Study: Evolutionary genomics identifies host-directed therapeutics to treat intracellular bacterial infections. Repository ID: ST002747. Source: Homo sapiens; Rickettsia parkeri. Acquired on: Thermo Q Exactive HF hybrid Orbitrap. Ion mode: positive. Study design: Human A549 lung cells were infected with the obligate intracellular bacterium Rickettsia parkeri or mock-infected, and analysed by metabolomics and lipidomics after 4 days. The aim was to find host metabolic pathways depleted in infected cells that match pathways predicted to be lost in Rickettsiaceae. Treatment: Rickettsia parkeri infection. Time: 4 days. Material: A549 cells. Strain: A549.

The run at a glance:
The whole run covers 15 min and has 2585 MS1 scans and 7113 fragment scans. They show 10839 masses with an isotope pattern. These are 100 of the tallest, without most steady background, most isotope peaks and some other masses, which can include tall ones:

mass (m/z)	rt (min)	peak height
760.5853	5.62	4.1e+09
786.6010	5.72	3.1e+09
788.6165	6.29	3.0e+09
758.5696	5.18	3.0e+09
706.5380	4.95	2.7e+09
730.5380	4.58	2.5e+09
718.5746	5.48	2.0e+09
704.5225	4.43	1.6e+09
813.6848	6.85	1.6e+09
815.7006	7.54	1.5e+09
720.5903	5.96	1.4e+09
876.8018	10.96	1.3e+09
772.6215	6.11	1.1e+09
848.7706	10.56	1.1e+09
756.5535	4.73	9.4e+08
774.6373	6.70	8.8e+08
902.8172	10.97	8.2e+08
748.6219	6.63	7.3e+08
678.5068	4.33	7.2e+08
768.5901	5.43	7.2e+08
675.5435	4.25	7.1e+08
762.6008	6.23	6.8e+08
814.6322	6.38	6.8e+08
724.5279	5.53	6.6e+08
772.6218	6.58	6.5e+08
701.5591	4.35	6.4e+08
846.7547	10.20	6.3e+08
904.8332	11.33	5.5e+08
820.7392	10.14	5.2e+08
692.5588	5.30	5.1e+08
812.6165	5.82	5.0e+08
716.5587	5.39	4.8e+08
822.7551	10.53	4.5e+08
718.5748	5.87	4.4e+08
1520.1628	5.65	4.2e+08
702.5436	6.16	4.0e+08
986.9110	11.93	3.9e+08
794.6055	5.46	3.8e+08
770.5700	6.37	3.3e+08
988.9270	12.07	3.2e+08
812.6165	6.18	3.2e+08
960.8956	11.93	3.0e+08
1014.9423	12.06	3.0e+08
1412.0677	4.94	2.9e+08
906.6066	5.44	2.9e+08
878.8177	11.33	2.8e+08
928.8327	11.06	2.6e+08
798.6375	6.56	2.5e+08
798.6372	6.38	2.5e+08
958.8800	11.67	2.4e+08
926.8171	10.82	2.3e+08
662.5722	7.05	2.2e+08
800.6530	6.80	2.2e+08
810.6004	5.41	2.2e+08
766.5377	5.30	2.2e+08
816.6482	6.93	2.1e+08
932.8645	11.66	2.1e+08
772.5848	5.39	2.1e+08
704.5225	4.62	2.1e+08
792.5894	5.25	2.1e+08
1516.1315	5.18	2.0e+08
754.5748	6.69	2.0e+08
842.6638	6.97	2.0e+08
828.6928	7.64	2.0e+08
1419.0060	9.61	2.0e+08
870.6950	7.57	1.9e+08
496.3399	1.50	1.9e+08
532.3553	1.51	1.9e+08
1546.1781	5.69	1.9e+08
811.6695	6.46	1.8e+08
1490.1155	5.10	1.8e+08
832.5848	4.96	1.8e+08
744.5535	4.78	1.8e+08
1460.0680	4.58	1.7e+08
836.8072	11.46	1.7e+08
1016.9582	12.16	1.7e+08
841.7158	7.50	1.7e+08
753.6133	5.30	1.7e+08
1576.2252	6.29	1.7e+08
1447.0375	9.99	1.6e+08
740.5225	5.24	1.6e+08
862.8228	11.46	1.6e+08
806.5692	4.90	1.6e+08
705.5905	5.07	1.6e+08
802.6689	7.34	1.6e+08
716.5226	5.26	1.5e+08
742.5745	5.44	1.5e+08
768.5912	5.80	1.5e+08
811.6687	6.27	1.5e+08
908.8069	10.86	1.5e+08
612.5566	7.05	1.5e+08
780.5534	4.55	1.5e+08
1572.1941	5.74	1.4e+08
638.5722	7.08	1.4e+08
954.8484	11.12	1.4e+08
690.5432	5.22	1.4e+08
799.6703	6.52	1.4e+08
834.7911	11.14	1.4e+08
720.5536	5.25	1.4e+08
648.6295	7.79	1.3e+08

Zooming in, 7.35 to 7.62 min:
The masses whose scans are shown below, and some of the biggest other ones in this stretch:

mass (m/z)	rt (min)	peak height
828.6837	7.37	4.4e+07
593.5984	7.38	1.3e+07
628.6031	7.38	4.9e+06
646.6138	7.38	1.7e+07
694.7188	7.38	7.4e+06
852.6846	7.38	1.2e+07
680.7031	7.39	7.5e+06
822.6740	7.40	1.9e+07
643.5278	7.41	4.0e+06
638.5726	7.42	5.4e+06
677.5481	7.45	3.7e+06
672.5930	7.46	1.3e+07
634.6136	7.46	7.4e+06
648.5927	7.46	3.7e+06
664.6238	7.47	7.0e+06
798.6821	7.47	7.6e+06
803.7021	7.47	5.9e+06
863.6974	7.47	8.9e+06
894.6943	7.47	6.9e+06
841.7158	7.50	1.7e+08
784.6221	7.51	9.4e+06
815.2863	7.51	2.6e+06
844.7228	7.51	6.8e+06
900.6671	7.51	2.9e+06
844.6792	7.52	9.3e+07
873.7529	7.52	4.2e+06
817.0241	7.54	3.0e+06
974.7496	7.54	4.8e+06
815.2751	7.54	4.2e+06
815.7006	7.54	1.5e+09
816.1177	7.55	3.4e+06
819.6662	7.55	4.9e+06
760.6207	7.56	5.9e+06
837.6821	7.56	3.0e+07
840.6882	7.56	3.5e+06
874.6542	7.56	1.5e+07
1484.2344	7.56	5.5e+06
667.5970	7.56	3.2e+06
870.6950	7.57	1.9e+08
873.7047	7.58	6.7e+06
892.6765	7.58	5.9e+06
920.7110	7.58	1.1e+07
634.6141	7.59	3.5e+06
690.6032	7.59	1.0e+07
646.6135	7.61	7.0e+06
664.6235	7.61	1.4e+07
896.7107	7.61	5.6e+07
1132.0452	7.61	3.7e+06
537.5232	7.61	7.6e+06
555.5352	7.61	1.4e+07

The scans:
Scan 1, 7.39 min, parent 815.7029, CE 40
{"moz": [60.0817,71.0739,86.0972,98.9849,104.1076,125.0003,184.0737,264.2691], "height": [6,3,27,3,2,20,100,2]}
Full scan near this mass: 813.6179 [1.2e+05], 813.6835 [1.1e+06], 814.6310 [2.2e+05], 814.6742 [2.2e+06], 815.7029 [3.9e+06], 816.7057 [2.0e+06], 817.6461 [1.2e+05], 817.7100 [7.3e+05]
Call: SM 42:1;O2, C47H95N2O6P, [M+H]+; sphingomyelin by its class-specific fragments.

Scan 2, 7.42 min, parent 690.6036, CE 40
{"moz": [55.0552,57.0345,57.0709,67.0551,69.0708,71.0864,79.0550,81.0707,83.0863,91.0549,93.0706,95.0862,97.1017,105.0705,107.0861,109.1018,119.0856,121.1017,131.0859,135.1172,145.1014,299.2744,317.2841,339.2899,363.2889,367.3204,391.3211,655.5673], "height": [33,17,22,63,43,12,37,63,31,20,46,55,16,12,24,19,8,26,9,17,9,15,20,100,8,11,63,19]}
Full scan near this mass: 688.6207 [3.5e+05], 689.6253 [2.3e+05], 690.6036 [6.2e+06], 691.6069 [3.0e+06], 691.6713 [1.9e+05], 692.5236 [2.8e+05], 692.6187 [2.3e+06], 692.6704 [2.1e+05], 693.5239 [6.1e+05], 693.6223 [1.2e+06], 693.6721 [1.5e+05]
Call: The fragments point to diacylglycerol: DG 18:1_22:3, C43H76O5, [M+NH4]+.

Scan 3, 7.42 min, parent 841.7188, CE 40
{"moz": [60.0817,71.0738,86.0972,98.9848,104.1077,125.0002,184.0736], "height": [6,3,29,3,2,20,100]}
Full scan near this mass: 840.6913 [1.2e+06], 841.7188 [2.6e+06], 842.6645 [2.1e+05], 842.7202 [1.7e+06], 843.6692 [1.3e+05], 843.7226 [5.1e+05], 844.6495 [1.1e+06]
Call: Fragments: 184.0736 C5H15NO4P+, 125.0002 C2H6O4P+, 86.0972 C5H12N+, 60.0817 C3H10N+. [M+H]+ of SM 44:2;O2, C49H97N2O6P (rule-based lipid annotation). Only the total of carbons and double bonds is known.

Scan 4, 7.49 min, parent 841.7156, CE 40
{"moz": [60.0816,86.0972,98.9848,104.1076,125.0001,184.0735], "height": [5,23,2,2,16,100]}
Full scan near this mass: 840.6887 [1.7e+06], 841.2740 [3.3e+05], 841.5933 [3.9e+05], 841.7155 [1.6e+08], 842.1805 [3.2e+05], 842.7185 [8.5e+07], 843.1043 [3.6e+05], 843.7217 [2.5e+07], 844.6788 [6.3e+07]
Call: Fragments are those of a sphingomyelin. Mass fits SM 44:2;O2, C49H97N2O6P, as [M+H]+.

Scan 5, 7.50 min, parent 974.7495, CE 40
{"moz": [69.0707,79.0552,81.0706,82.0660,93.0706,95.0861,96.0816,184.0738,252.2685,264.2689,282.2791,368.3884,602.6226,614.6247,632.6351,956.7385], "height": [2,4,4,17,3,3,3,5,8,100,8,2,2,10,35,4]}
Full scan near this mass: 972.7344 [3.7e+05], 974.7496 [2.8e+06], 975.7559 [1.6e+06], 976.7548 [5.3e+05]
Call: Composition C54H104NO13+; not identified further.

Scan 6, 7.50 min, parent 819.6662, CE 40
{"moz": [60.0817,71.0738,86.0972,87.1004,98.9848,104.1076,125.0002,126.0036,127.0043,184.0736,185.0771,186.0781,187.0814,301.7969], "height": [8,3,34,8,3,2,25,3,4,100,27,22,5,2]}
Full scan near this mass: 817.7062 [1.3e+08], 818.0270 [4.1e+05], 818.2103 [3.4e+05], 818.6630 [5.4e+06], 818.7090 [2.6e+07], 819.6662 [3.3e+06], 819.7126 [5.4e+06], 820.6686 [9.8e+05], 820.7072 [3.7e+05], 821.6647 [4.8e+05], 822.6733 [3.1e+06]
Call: Lipid PC 38:0 (C46H92NO8P, [M+H]+); chains and positions are not fixed. The selected precursor is its M+1 isotope peak. The spectrum may be mixed.

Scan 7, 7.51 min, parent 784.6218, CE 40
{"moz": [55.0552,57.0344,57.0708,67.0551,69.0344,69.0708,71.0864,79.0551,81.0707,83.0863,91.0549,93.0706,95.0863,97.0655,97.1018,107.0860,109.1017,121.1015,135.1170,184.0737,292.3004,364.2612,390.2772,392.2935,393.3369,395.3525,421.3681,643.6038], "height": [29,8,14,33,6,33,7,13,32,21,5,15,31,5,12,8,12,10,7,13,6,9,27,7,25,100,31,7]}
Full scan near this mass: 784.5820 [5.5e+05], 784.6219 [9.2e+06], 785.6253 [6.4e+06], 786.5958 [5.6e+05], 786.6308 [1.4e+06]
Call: Peaks explained: 81.0707 C6H9+, 69.0708 C5H9+, 67.0551 C5H7+. Composition C45H87NO7P+; not identified further. Likely class: Glycerophospholipids.

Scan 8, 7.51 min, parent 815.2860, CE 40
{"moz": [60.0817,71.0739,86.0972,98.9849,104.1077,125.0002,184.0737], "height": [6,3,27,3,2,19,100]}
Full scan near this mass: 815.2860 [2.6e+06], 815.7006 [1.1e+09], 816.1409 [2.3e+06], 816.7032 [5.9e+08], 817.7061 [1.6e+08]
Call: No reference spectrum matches. No confident formula. By mass alone: 86.0972 C5H12N+, 60.0817 C3H10N+. The spectrum may be mixed.

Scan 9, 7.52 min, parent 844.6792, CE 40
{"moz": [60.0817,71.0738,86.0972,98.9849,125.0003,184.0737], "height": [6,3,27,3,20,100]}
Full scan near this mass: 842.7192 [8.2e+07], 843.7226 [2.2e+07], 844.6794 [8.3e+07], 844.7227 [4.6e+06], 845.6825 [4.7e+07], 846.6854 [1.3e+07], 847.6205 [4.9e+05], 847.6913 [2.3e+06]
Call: Level 3: PC 40:1 | C48H94NO8P | [M+H]+.

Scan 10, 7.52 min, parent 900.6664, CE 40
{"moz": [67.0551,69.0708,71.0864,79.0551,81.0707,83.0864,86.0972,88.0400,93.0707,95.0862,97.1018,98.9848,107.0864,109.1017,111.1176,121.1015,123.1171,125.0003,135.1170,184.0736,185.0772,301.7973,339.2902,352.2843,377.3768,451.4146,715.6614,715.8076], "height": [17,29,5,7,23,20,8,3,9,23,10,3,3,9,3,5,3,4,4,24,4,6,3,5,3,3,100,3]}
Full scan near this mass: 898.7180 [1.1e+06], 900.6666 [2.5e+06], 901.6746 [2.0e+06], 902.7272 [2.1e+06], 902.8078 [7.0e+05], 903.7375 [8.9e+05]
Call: Fragments are those of a phosphatidylserine. Mass fits PS 44:2, C50H94NO10P, as [M+H]+. Sum composition; the individual chains are not resolved.

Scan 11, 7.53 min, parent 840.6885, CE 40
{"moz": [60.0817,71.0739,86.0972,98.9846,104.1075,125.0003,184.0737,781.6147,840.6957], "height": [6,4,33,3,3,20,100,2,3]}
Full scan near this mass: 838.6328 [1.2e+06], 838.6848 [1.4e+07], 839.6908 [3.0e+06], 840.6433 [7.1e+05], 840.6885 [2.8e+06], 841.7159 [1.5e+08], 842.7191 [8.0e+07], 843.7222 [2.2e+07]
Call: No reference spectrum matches. No confident formula. By mass alone: 86.0972 C5H12N+, 60.0817 C3H10N+.

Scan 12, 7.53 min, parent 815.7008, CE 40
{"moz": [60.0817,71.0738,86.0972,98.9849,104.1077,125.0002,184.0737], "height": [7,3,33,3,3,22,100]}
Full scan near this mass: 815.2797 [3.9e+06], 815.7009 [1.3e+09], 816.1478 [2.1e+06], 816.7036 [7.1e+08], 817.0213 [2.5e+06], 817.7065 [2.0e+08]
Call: SM 42:1;O2, C47H95N2O6P, [M+H]+; sphingomyelin by its class-specific fragments. Only the total of carbons and double bonds is known.

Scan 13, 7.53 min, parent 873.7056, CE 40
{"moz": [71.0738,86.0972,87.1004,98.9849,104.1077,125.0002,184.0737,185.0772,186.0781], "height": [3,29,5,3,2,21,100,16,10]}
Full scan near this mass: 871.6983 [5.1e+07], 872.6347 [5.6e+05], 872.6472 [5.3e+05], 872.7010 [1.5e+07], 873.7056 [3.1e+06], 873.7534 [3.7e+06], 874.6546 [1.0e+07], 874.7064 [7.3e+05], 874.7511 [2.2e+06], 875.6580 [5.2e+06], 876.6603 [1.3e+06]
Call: Ion formula probably C49H98N2O8P+. Another ion of the same compound would help confirm this. The spectrum may be mixed.

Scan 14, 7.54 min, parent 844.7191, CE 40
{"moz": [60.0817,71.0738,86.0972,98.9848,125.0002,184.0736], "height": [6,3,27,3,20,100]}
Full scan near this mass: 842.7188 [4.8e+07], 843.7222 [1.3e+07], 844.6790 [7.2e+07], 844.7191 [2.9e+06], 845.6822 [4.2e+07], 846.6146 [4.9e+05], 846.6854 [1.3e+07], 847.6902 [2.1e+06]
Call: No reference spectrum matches. No confident formula. By mass alone: 86.0972 C5H12N+, 60.0817 C3H10N+. The spectrum may be mixed.

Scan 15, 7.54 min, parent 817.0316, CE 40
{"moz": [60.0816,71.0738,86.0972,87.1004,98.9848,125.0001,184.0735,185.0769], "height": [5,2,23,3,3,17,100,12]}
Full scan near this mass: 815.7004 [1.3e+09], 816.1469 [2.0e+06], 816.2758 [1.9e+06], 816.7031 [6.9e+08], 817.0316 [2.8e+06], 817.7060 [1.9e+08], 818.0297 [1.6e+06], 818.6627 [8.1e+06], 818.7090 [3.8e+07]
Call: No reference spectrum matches. No confident formula. By mass alone: 86.0972 C5H12N+, 60.0816 C3H10N+. The spectrum may be mixed.

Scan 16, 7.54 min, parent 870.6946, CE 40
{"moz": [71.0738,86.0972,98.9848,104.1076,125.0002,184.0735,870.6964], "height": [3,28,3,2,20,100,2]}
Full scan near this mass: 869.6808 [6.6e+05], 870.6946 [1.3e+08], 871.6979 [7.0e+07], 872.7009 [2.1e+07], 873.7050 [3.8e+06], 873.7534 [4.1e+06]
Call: PC 42:2, C50H96NO8P, [M+H]+; phosphatidylcholine by its class-specific fragments. Only the total of carbons and double bonds is known.

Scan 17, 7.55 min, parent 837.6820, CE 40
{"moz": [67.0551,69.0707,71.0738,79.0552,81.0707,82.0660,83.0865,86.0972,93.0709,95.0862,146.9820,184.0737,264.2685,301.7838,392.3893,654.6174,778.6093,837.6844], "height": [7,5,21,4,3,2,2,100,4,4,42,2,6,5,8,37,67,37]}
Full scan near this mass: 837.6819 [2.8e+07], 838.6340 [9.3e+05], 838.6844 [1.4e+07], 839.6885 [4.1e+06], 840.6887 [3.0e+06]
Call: Comes out with scan 1, and the two masses fit one molecule, C47H95N2O6P, as [M+H]+ there and [M+Na]+ here. So this ion is probably C47H95N2NaO6P+.

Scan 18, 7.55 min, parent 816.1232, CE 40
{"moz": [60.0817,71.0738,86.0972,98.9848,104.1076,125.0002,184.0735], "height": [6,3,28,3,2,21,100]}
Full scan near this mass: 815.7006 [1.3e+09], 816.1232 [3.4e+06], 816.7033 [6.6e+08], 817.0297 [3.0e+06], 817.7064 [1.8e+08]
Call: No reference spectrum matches. No confident formula. By mass alone: 86.0972 C5H12N+, 60.0817 C3H10N+. The spectrum may be mixed.

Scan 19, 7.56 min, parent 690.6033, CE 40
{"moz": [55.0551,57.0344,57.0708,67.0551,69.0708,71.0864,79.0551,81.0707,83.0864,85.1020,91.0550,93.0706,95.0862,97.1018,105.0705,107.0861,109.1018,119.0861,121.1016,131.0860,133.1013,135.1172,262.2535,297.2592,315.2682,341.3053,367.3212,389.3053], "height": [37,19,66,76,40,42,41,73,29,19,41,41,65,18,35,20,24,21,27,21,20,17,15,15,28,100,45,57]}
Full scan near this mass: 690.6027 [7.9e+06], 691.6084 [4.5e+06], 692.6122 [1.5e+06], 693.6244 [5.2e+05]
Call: diacylglycerol; DG 40:4; C43H76O5; [M+NH4]+. Only the total of carbons and double bonds is known.

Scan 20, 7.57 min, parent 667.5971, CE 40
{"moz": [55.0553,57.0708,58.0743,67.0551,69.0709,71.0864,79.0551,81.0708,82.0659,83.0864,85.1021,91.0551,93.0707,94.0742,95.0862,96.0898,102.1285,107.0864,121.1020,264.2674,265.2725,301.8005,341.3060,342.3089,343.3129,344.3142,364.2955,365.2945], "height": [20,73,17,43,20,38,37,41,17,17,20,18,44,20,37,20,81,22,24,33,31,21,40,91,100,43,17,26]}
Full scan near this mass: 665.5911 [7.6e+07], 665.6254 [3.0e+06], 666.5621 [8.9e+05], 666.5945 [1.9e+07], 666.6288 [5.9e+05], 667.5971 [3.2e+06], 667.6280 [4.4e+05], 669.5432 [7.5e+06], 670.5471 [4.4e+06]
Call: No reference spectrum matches. No confident formula. By mass alone: 102.1285 C6H16N+, 93.0707 C7H9+, 81.0708 C6H9+, 67.0551 C5H7+, 57.0708 C4H9+.

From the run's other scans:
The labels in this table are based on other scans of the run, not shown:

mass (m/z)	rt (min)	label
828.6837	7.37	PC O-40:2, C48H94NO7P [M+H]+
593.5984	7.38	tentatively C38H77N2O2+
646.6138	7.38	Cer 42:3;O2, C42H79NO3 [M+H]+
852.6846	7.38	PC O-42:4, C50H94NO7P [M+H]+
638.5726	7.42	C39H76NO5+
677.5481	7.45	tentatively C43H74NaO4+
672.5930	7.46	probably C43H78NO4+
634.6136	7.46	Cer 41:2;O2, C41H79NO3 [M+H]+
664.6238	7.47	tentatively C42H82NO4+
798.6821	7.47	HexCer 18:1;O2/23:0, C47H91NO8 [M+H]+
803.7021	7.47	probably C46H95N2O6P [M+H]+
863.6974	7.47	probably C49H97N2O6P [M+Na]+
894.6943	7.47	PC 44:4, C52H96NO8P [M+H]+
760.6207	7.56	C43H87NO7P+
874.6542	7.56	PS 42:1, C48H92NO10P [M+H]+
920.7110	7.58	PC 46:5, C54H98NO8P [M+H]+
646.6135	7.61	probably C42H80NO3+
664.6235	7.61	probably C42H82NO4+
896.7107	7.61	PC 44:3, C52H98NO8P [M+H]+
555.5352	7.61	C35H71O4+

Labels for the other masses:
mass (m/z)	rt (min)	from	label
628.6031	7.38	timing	probably [M+H-H2O]+ of the molecule that gives 646.6138 (Cer 42:3;O2)
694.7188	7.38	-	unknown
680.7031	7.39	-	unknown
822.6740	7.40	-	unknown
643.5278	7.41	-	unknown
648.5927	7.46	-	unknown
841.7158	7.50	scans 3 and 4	SM 44:2;O2, C49H97N2O6P [M+H]+
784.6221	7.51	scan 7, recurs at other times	C45H87NO7P+ (perhaps background, or a peak's tail)
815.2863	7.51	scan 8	unknown
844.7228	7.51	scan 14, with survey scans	probably an isotope peak of 841.7158
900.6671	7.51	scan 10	PS 44:2, C50H94NO10P [M+H]+
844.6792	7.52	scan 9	PC 40:1, C48H94NO8P [M+H]+
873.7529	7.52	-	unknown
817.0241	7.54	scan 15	unknown
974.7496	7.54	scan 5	probably C54H104NO13+
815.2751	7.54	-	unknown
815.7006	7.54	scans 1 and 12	SM 42:1;O2, C47H95N2O6P [M+H]+
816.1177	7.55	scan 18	unknown
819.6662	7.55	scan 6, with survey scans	probably an isotope peak of 818.6631
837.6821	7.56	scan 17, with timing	probably [M+Na]+ of the molecule that gives 815.7006 (SM 42:1;O2)
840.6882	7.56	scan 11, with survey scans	probably an isotope peak of 837.6821
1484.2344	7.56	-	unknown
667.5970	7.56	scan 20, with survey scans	probably an isotope peak of 664.5880
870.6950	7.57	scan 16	PC 42:2, C50H96NO8P [M+H]+
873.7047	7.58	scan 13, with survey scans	probably an isotope peak of 870.6950, and not the ion that its scan alone suggests
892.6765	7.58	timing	probably [M+Na]+ of the molecule that gives 870.6950 (PC 42:2)
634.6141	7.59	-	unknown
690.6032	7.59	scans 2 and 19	DG 18:1_22:3, C43H76O5 [M+NH4]+
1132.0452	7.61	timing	probably [2M+Na]+ of the molecule that gives 555.5352 (C35H70O4)
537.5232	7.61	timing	probably [M+H-H2O]+ of the molecule that gives 555.5352 (C35H70O4)

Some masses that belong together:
- At 7.38 min, 2 masses probably come from one molecule, Cer 42:3;O2 (C42H79NO3): 646.6138 [M+H]+ and 628.6031 [M+H-H2O]+.
- At 7.54 min, 2 masses probably come from one molecule, SM 42:1;O2 (C47H95N2O6P): 815.7006 [M+H]+ and 837.6821 [M+Na]+.
- At 7.57 min, 2 masses probably come from one molecule, PC 42:2 (C50H96NO8P): 870.6950 [M+H]+ and 892.6765 [M+Na]+.
- At 7.61 min, 3 masses probably come from one molecule, C35H70O4: 555.5352 [M+H]+, 537.5232 [M+H-H2O]+ and 1132.0452 [2M+Na]+.